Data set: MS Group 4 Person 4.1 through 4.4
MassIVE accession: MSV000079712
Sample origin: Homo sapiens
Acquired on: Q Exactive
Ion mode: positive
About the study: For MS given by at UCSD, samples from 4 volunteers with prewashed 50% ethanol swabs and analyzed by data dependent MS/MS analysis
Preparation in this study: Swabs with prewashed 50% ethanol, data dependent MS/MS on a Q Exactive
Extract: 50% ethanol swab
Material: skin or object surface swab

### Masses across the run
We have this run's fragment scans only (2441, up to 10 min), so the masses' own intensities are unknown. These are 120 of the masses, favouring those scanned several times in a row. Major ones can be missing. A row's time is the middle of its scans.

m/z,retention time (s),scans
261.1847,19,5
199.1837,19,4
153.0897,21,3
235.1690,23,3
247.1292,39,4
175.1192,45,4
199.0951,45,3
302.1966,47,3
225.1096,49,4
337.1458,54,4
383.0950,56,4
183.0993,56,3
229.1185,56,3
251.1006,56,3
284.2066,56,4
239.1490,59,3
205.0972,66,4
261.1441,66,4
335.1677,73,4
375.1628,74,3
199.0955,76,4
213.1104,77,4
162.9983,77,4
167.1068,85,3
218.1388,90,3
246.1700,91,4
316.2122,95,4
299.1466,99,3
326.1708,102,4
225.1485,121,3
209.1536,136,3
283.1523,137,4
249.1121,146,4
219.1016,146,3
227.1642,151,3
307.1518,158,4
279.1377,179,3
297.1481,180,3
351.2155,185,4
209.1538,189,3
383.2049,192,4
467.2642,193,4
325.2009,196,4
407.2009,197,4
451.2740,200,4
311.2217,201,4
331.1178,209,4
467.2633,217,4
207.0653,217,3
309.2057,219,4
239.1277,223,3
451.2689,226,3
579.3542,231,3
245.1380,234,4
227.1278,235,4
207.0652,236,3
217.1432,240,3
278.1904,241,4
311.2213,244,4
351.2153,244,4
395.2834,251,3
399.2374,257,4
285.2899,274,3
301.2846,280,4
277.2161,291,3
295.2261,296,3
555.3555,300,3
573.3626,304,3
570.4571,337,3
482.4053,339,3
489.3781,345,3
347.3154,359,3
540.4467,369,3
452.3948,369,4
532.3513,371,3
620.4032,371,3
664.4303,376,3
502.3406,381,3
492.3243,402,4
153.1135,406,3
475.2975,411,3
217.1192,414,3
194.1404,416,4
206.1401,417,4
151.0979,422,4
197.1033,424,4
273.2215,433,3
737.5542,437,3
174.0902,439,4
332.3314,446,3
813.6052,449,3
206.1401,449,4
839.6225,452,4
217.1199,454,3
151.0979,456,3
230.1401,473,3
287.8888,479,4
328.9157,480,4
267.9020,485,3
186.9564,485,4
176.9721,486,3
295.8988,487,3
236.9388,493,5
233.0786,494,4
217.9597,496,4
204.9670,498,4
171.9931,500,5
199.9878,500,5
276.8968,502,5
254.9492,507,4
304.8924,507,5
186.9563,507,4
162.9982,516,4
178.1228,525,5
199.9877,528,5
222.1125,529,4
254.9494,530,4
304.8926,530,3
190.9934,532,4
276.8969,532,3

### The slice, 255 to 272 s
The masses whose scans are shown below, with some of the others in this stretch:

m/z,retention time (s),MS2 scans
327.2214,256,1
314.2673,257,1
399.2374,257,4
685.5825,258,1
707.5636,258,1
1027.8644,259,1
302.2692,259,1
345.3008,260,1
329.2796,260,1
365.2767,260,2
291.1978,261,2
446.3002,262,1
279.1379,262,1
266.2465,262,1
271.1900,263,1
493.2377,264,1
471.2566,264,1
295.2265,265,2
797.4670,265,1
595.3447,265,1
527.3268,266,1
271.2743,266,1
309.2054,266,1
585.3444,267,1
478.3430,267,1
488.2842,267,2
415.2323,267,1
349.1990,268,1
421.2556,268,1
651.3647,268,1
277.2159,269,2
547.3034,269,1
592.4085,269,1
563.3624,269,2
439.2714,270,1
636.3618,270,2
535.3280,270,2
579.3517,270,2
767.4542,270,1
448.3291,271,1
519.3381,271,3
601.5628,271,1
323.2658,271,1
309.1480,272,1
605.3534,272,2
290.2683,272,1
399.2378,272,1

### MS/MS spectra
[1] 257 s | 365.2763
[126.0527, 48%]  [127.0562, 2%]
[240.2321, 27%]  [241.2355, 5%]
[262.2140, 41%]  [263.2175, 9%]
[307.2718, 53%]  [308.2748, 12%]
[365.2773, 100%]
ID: Lauramidopropyl betaine, CCCCCCCCCCCC(=O)NCCC[N+](C)(C)CC(=O)[O-] or a close isomer (C19H38N2O3, [M+Na]+). Likely class: Carboxylic acids and derivatives.
Peaks: 126.0527 C4H9NNaO2+; 240.2321 C15H30NO+; 262.2140 C15H29NNaO+; 307.2718 C17H36N2NaO+; 365.2773 C19H38N2NaO3+ (precursor)

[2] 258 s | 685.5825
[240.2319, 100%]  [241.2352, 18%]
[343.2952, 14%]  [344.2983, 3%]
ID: Ion formula C38H77N4O6+; adduct and structure open.
Peaks: 240.2319 C15H30NO+; 343.2952 C19H39N2O3+

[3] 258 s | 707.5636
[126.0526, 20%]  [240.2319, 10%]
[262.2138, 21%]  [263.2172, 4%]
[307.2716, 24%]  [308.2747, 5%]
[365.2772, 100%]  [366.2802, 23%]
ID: Elutes with scan 1, and the two masses fit one molecule, C19H38N2O3, as [M+Na]+ there and [2M+Na]+ here. So this ion is probably C38H76N4NaO6+.
Peaks: 126.0526 C4H9NNaO2+; 240.2319 C15H30NO+

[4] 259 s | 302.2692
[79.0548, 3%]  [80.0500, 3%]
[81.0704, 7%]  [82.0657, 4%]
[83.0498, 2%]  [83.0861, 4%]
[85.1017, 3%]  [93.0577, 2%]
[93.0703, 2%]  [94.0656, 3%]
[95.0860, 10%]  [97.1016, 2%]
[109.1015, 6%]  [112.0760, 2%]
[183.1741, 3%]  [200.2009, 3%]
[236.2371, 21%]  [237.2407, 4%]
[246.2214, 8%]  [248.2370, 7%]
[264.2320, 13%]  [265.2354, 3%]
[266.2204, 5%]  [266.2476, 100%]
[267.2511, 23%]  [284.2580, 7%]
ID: Ion C17H36NO3+, likely [M+H]+ of C17H35NO3; structure open.
Peaks: 81.0704 C6H9+; 82.0657 C5H8N+; 83.0861 C6H11+; 95.0860 C7H11+; 109.1015 C8H13+; 236.2371 C16H30N+; 248.2370 C17H30N+; 266.2476 C17H32NO+; 284.2580 C17H34NO2+

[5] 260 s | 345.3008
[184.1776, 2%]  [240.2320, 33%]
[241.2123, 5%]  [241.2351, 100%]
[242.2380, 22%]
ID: Tentative composition C19H39N2O3+. The selected precursor is its M+2 isotope peak.

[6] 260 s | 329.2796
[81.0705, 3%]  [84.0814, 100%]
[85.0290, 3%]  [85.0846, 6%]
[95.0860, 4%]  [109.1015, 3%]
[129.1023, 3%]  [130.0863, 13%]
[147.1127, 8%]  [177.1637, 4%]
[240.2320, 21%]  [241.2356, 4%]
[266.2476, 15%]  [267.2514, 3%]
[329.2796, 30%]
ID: Ion C18H37N2O3+, likely [M+H]+ of C18H36N2O3; structure open. Likely class: Carboxylic acids and derivatives.
Peaks: 84.0814 C5H10N+; 130.0863 C6H12NO2+; 147.1127 C6H15N2O2+; 240.2320 C15H30NO+; 266.2476 C17H32NO+; 329.2796 C18H37N2O3+ (precursor)
Candidates for C18H36N2O3 [M+H]+, with the chance of each: 26% Lauroyl Lysine, CCCCCCCCCCCC(=O)NCCCCC(N)C(=O)O; 8% Lys-C12:0, CCCCCCCCCCCC(=O)NC(CCCCN)C(=O)O; 66% not listed

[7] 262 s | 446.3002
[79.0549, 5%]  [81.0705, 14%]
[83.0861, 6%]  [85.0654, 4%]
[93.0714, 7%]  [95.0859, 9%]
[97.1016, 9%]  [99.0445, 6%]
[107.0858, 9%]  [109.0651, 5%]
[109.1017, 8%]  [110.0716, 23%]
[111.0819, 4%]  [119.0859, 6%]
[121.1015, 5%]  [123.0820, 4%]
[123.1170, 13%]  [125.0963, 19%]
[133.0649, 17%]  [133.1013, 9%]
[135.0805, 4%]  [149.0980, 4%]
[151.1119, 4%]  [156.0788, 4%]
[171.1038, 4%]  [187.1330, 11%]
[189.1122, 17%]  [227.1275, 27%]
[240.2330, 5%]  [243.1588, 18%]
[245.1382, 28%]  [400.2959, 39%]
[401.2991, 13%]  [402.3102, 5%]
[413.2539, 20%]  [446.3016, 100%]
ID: Mass differences fit CO2 to 402.3102, CH2O2 to 400.2959. Tentative formulas, best first: C25H40N3O4+, score 0.55. If right, neutral C25H39N3O4, [M+H]+. If C25H40N3O4+: assigned product ions: 402.3102 C24H40N3O2+, 400.2959 C24H38N3O2+, 243.1588 C13H23O4+, 240.2330 C15H30NO+, 227.1275 C12H19O4+, 189.1122 C9H17O4+, 187.1330 C10H19O3+, 151.1119 C10H15O+, 135.0805 C9H11O+, 133.1013 C10H13+, 133.0649 C9H9O+, 125.0963 C8H13O+, 123.1170 C9H15+, 121.1015 C9H13+, 119.0859 C9H11+, 110.0716 C5H8N3+, 109.1017 C8H13+, 109.0651 C7H9O+, 107.0858 C8H11+, 99.0445 C5H7O2+, 97.1016 C7H13+, 95.0859 C7H11+, 85.0654 C5H9O+, 83.0861 C6H11+, 81.0705 C6H9+, 79.0549 C6H7+. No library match.

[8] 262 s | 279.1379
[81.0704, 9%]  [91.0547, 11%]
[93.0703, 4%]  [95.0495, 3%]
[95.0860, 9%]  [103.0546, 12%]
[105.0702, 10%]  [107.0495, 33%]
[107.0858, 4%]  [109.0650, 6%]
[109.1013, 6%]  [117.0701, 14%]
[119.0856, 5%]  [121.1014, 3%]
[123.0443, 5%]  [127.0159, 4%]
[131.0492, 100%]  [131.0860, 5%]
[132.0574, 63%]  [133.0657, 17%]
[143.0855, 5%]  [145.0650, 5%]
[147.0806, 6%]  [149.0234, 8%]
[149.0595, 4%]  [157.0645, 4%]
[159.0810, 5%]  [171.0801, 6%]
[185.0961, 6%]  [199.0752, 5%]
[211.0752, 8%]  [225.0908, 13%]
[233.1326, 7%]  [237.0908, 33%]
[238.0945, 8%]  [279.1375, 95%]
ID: Tentative composition C19H19O2+.
Peaks: 81.0704 C6H9+; 91.0547 C7H7+; 93.0703 C7H9+; 95.0860 C7H11+; 103.0546 C8H7+; 105.0702 C8H9+; 107.0495 C7H7O+; 107.0858 C8H11+; 109.0650 C7H9O+; 109.1013 C8H13+; 117.0701 C9H9+; 119.0856 C9H11+; 123.0443 C7H7O2+; 131.0492 C9H7O+; 131.0860 C10H11+; 132.0574 C9H8O+•; 133.0657 C9H9O+; 143.0855 C11H11+; 145.0650 C10H9O+; 147.0806 C10H11O+; 149.0595 C9H9O2+; 159.0810 C11H11O+; 171.0801 C12H11O+; 185.0961 C13H13O+; 199.0752 C13H11O2+; 211.0752 C14H11O2+; 225.0908 C15H13O2+; 233.1326 C18H17+; 237.0908 C16H13O2+; 279.1375 C19H19O2+ (precursor)

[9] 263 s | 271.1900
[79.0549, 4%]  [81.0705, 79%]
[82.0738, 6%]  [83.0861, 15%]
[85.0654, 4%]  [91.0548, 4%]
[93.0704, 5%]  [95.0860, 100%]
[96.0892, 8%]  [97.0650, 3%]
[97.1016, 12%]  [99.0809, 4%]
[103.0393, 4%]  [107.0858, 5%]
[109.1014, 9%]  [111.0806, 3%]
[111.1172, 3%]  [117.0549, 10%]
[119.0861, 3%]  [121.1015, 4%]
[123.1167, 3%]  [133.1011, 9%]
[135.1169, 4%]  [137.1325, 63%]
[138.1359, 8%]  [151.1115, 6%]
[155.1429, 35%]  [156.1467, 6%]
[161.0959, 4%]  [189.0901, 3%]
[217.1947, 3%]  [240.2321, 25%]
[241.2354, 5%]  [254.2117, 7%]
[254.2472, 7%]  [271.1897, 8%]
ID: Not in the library, but it fragments like FA 12:1;O offset by +56.0262 = +C3H4O. Likely C15H26O4, observed as [M+H]+. The scaffold is a hypothesis.
Peaks: 79.0549 C6H7+; 81.0705 C6H9+; 83.0861 C6H11+; 85.0654 C5H9O+; 91.0548 C7H7+; 93.0704 C7H9+; 95.0860 C7H11+; 97.0650 C6H9O+; 97.1016 C7H13+; 99.0809 C6H11O+; 107.0858 C8H11+; 109.1014 C8H13+; 111.0806 C7H11O+; 111.1172 C8H15+; 119.0861 C9H11+; 121.1015 C9H13+; 133.1011 C10H13+; 135.1169 C10H15+; 137.1325 C10H17+; 151.1115 C10H15O+; 155.1429 C10H19O+; 271.1897 C15H27O4+ (precursor)

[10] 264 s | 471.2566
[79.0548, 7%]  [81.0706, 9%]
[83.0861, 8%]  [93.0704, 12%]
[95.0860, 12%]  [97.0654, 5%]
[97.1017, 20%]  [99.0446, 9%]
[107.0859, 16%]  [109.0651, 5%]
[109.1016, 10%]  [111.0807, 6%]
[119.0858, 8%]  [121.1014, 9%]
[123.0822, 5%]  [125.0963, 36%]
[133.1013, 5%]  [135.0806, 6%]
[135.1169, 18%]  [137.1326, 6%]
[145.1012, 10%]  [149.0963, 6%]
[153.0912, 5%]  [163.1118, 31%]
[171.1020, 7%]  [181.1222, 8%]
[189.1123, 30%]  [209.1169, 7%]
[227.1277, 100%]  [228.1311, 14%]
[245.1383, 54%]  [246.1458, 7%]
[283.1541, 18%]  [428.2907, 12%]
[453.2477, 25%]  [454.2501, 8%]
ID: Ion C24H39O9+, likely [M+H]+ of C24H38O9; structure open.
Peaks: 79.0548 C6H7+; 81.0706 C6H9+; 83.0861 C6H11+; 93.0704 C7H9+; 95.0860 C7H11+; 97.0654 C6H9O+; 97.1017 C7H13+; 99.0446 C5H7O2+; 107.0859 C8H11+; 109.0651 C7H9O+; 109.1016 C8H13+; 111.0807 C7H11O+; 119.0858 C9H11+; 121.1014 C9H13+; 125.0963 C8H13O+; 133.1013 C10H13+; 135.0806 C9H11O+; 135.1169 C10H15+; 137.1326 C10H17+; 145.1012 C11H13+; 149.0963 C10H13O+; 153.0912 C9H13O2+; 163.1118 C11H15O+; 171.1020 C9H15O3+; 181.1222 C11H17O2+; 189.1123 C9H17O4+; 209.1169 C12H17O3+; 227.1277 C12H19O4+; 245.1383 C12H21O5+; 283.1541 C15H23O5+; 453.2477 C24H37O8+

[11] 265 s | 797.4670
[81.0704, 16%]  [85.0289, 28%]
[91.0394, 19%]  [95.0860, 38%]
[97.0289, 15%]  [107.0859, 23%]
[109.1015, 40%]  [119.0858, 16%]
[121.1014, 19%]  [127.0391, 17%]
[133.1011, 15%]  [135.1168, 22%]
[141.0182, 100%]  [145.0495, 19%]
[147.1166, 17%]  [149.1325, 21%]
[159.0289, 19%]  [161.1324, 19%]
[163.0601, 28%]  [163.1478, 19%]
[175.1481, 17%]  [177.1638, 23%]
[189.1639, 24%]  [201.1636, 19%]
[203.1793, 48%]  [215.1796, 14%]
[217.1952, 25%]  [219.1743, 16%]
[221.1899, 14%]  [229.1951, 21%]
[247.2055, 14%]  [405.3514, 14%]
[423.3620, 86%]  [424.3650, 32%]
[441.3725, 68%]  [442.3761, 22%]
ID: Tentatively Soyasaponin III, CC1(C)CC(O)C2(C)CCC3(C)C(=CCC4C5(C)CCC(OC6OC(C(=O)O)C(O)C(O)C6OC6OC(CO)C(O)C(O)C6O)C(C)(CO)C5CCC43C)C2C1 or a related isomer (C42H68O14, [M+H]+).
Peaks: 81.0704 C6H9+; 85.0289 C4H5O2+; 91.0394 C3H7O3+; 95.0860 C7H11+; 97.0289 C5H5O2+; 107.0859 C8H11+; 109.1015 C8H13+; 119.0858 C9H11+; 121.1014 C9H13+; 127.0391 C6H7O3+; 133.1011 C10H13+; 135.1168 C10H15+; 141.0182 C6H5O4+; 145.0495 C6H9O4+; 147.1166 C11H15+; 149.1325 C11H17+; 159.0289 C6H7O5+; 161.1324 C12H17+; 163.0601 C6H11O5+; 163.1478 C12H19+; 175.1481 C13H19+; 177.1638 C13H21+; 189.1639 C14H21+; 201.1636 C15H21+; 203.1793 C15H23+; 215.1796 C16H23+; 217.1952 C16H25+; 219.1743 C15H23O+; 221.1899 C15H25O+; 229.1951 C17H25+; 247.2055 C17H27O+; 405.3514 C30H45+; 423.3620 C30H47O+; 441.3725 C30H49O2+
Candidates for C42H68O14 [M+H]+, with the chance of each: 29% Soyasaponin III, CC1(C)CC(O)C2(C)CCC3(C)C(=CCC4C5(C)CCC(OC6OC(C(=O)O)C(O)C(O)C6OC6OC(CO)C(O)C(O)C6O)C(C)(CO)C5CCC43C)C2C1; 71% not listed

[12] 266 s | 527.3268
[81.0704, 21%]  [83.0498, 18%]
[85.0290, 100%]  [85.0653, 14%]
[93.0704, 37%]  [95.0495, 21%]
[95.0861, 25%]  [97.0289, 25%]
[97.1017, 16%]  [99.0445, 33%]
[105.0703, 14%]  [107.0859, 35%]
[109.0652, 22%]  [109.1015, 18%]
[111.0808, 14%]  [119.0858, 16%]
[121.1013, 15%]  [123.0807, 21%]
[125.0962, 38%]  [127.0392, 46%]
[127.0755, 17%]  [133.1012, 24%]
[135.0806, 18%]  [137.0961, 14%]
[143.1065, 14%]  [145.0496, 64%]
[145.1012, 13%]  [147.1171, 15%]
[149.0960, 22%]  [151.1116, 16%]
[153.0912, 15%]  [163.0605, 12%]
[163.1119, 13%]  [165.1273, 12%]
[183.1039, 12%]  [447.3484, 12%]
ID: By mass alone: 163.1119 C11H15O+, 147.1171 C11H15+, 145.1012 C11H13+, 135.0806 C9H11O+, 133.1012 C10H13+, 127.0755 C7H11O2+, 127.0392 C6H7O3+, 125.0962 C8H13O+, 123.0807 C8H11O+, 121.1013 C9H13+, 119.0858 C9H11+, 111.0808 C7H11O+, 109.1015 C8H13+, 109.0652 C7H9O+, 107.0859 C8H11+, 105.0703 C8H9+, 99.0445 C5H7O2+, 97.1017 C7H13+, 97.0289 C5H5O2+, 95.0861 C7H11+, 95.0495 C6H7O+, 93.0704 C7H9+, 85.0653 C5H9O+, 85.0290 C4H5O2+, 83.0498 C5H7O+, 81.0704 C6H9+. Tentative formulas, best first: C32H48O4P+, score 0.08. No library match.

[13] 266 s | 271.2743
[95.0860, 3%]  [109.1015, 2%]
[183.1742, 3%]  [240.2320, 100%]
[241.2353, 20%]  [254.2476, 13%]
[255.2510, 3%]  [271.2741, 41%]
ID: Tentatively N-[3-(methylamino)propyl]dodecanamide, CCCCCCCCCCCC(=O)NCCCNC or a related isomer (C16H34N2O, [M+H]+).
Peaks: 240.2320 C15H30NO+; 254.2476 C16H32NO+; 271.2741 C16H35N2O+ (precursor)

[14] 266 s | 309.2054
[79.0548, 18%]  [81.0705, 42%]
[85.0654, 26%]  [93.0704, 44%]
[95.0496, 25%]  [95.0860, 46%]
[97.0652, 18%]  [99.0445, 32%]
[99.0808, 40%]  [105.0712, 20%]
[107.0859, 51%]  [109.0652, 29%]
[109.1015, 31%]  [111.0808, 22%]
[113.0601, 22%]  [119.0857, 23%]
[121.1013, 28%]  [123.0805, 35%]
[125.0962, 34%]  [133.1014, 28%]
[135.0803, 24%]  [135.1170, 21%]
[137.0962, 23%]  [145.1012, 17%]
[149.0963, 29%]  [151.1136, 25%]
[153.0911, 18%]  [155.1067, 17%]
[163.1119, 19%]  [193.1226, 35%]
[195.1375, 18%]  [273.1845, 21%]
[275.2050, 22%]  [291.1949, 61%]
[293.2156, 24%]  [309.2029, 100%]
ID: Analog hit: FA 18:3;O2 | [M+H-H2O]+ | delta +15.9949 | +O. That gives C18H29O4+. The link is tentative.
Peaks: 79.0548 C6H7+; 81.0705 C6H9+; 85.0654 C5H9O+; 93.0704 C7H9+; 95.0496 C6H7O+; 95.0860 C7H11+; 97.0652 C6H9O+; 99.0445 C5H7O2+; 99.0808 C6H11O+; 107.0859 C8H11+; 109.0652 C7H9O+; 109.1015 C8H13+; 111.0808 C7H11O+; 113.0601 C6H9O2+; 119.0857 C9H11+; 121.1013 C9H13+; 123.0805 C8H11O+; 125.0962 C8H13O+; 133.1014 C10H13+; 135.0803 C9H11O+; 135.1170 C10H15+; 137.0962 C9H13O+; 145.1012 C11H13+; 149.0963 C10H13O+; 153.0911 C9H13O2+; 163.1119 C11H15O+; 193.1226 C12H17O2+; 291.1949 C18H27O3+; 309.2029 C18H29O4+ (precursor)

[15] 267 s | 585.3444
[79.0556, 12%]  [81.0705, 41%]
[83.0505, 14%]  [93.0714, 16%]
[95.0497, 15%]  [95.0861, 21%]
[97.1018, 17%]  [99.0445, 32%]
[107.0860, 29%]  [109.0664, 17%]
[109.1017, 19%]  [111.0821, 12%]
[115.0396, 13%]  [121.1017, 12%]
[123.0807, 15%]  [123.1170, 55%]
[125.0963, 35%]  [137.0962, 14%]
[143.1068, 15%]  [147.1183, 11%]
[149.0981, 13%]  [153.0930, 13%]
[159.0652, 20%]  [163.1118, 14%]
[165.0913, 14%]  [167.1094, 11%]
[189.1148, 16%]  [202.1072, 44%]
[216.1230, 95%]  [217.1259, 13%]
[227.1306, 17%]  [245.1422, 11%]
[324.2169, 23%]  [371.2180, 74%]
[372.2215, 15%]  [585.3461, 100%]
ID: By mass alone: 143.1068 C8H15O2+, 137.0962 C9H13O+, 125.0963 C8H13O+, 123.1170 C9H15+, 123.0807 C8H11O+, 121.1017 C9H13+, 115.0396 C5H7O3+, 109.1017 C8H13+, 107.0860 C8H11+, 99.0445 C5H7O2+, 97.1018 C7H13+, 95.0861 C7H11+, 95.0497 C6H7O+, 81.0705 C6H9+. No confident formula. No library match.

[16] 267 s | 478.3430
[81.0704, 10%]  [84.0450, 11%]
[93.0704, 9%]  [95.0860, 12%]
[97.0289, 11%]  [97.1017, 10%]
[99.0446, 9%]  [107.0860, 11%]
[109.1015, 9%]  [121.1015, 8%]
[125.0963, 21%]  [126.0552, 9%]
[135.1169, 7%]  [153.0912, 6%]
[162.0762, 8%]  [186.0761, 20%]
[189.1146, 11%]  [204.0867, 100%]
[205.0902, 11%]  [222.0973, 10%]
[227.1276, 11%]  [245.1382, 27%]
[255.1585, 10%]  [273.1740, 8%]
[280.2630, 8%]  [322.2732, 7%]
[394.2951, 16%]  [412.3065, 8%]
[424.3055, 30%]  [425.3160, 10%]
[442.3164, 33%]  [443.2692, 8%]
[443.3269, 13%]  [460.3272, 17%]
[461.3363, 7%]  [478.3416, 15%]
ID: By mass alone: 135.1169 C10H15+, 126.0552 C6H8NO2+, 125.0963 C8H13O+, 121.1015 C9H13+, 109.1015 C8H13+, 107.0860 C8H11+, 99.0446 C5H7O2+, 97.1017 C7H13+, 97.0289 C5H5O2+, 95.0860 C7H11+, 93.0704 C7H9+, 84.0450 C4H6NO+, 81.0704 C6H9+. No confident formula. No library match.

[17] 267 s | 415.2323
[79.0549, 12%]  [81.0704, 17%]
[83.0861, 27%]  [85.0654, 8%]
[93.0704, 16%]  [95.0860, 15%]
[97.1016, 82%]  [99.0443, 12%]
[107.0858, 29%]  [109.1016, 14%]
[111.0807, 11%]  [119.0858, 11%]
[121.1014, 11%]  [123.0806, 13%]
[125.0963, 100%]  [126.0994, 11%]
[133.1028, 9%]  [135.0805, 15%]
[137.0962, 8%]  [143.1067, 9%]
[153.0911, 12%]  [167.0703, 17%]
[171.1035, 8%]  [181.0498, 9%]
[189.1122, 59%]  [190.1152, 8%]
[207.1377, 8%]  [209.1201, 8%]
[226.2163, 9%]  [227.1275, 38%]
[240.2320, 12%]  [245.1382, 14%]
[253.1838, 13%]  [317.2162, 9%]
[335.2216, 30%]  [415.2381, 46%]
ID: Ion formula C21H35O8+; adduct and structure open.
Peaks: 79.0549 C6H7+; 81.0704 C6H9+; 83.0861 C6H11+; 85.0654 C5H9O+; 93.0704 C7H9+; 95.0860 C7H11+; 97.1016 C7H13+; 99.0443 C5H7O2+; 107.0858 C8H11+; 109.1016 C8H13+; 111.0807 C7H11O+; 119.0858 C9H11+; 121.1014 C9H13+; 123.0806 C8H11O+; 125.0963 C8H13O+; 135.0805 C9H11O+; 137.0962 C9H13O+; 143.1067 C8H15O2+; 153.0911 C9H13O2+; 167.0703 C9H11O3+; 181.0498 C9H9O4+; 189.1122 C9H17O4+; 207.1377 C13H19O2+; 227.1275 C12H19O4+; 245.1382 C12H21O5+; 335.2216 C20H31O4+; 415.2381 C21H35O8+ (precursor)

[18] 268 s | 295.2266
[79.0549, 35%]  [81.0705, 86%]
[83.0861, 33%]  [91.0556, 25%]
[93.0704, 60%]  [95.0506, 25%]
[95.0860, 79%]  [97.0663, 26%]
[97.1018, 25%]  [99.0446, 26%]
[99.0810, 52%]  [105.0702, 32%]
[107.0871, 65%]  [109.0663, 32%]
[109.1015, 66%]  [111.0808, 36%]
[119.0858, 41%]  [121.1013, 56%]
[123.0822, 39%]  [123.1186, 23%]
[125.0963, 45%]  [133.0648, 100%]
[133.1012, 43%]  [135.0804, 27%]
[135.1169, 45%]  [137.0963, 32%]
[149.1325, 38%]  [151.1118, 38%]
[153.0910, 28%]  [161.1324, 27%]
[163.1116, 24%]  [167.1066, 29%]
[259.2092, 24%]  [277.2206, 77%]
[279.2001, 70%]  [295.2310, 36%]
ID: Ion C18H31O3+, likely [M+H]+ of C18H30O3; structure open.
Peaks: 79.0549 C6H7+; 81.0705 C6H9+; 83.0861 C6H11+; 93.0704 C7H9+; 95.0860 C7H11+; 97.1018 C7H13+; 99.0446 C5H7O2+; 99.0810 C6H11O+; 105.0702 C8H9+; 109.1015 C8H13+; 111.0808 C7H11O+; 119.0858 C9H11+; 121.1013 C9H13+; 125.0963 C8H13O+; 133.0648 C9H9O+; 133.1012 C10H13+; 135.0804 C9H11O+; 135.1169 C10H15+; 137.0963 C9H13O+; 149.1325 C11H17+; 151.1118 C10H15O+; 153.0910 C9H13O2+; 161.1324 C12H17+; 163.1116 C11H15O+; 167.1066 C10H15O2+

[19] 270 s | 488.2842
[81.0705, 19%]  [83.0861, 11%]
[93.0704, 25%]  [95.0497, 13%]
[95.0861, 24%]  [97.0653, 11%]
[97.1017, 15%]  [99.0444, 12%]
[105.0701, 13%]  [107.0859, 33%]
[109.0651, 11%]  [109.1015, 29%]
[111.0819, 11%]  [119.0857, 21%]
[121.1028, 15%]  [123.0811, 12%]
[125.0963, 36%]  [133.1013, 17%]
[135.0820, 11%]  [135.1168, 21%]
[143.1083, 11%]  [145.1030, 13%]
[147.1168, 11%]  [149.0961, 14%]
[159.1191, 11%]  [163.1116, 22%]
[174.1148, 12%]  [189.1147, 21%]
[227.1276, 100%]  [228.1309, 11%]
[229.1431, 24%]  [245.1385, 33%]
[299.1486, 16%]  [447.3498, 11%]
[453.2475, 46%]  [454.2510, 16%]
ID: Comes out with scan 10, and the two masses fit one molecule, C24H38O9, as [M+H]+ there and [M+NH4]+ here. From this scan alone: Mass differences fit H2O + NH3 to 453.2475. Tentative formulas, best first: C24H42NO9+, score 0.67. If right, neutral C24H38O9, [M+NH4]+. If C24H42NO9+: assigned product ions: 453.2475 C24H37O8+, 299.1486 C15H23O6+, 245.1385 C12H21O5+, 229.1431 C12H21O4+, 227.1276 C12H19O4+, 163.1116 C11H15O+, 149.0961 C10H13O+, 147.1168 C11H15+, 135.1168 C10H15+, 133.1013 C10H13+, 125.0963 C8H13O+, 123.0811 C8H11O+, 119.0857 C9H11+, 109.1015 C8H13+, 109.0651 C7H9O+, 107.0859 C8H11+, 105.0701 C8H9+, 99.0444 C5H7O2+, 97.1017 C7H13+, 97.0653 C6H9O+, 95.0861 C7H11+, 95.0497 C6H7O+, 93.0704 C7H9+, 83.0861 C6H11+, 81.0705 C6H9+. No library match.

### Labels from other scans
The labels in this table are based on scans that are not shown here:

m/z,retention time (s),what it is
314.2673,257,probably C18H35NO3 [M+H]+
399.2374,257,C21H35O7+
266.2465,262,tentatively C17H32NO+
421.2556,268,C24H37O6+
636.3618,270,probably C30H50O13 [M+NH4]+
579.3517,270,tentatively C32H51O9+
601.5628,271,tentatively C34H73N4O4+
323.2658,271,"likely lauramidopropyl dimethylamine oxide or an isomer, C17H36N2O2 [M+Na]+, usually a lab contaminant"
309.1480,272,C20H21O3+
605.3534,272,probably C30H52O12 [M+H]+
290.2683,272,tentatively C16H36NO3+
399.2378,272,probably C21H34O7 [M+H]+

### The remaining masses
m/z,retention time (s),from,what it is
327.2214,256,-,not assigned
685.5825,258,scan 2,C38H77N4O6+
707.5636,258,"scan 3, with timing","probably [2M+Na]+ of the molecule that gives 365.2767 (Lauramidopropyl betaine or an isomer), usually a lab contaminant"
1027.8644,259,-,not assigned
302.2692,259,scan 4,probably C17H35NO3 [M+H]+
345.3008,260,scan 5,perhaps an isotope peak of C19H39N2O3+
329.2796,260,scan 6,probably C18H36N2O3 [M+H]+
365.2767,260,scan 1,"Lauramidopropyl betaine or an isomer, C19H38N2O3 [M+Na]+, usually a lab contaminant"
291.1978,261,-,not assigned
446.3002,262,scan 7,not assigned
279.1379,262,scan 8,tentatively C19H19O2+
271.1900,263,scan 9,probably C15H26O4 [M+H]+
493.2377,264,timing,probably [M+Na]+ of the molecule that gives 471.2566 (C24H38O9)
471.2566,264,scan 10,probably C24H38O9 [M+H]+
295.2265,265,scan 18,probably C18H30O3 [M+H]+
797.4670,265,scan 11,"tentatively Soyasaponin III or an isomer, C42H68O14 [M+H]+"
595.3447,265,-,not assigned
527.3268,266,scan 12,not assigned
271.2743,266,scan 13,"tentatively N-[3-(methylamino)propyl]dodecanamide or an isomer, C16H34N2O [M+H]+, usually a lab contaminant"
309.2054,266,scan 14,C18H29O4+
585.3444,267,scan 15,not assigned
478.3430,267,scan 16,not assigned
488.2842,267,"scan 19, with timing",probably [M+NH4]+ of the molecule that gives 471.2566 (C24H38O9)
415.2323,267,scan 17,C21H35O8+
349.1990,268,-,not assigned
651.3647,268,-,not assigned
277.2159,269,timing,probably [M+H-H2O]+ of the molecule that gives 295.2265 (C18H30O3)
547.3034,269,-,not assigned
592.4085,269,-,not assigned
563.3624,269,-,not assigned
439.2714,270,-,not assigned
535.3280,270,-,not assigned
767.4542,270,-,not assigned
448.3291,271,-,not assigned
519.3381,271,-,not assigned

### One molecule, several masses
- At 260 s, 2 masses probably come from one molecule, Lauramidopropyl betaine or an isomer (C19H38N2O3), usually a lab contaminant: 365.2767 [M+Na]+ and 707.5636 [2M+Na]+.
- At 264 s, 3 masses probably come from one molecule, C24H38O9: 471.2566 [M+H]+, 493.2377 [M+Na]+ and 488.2842 [M+NH4]+.
- At 265 s, 2 masses probably come from one molecule, C18H30O3: 295.2265 [M+H]+ and 277.2159 [M+H-H2O]+.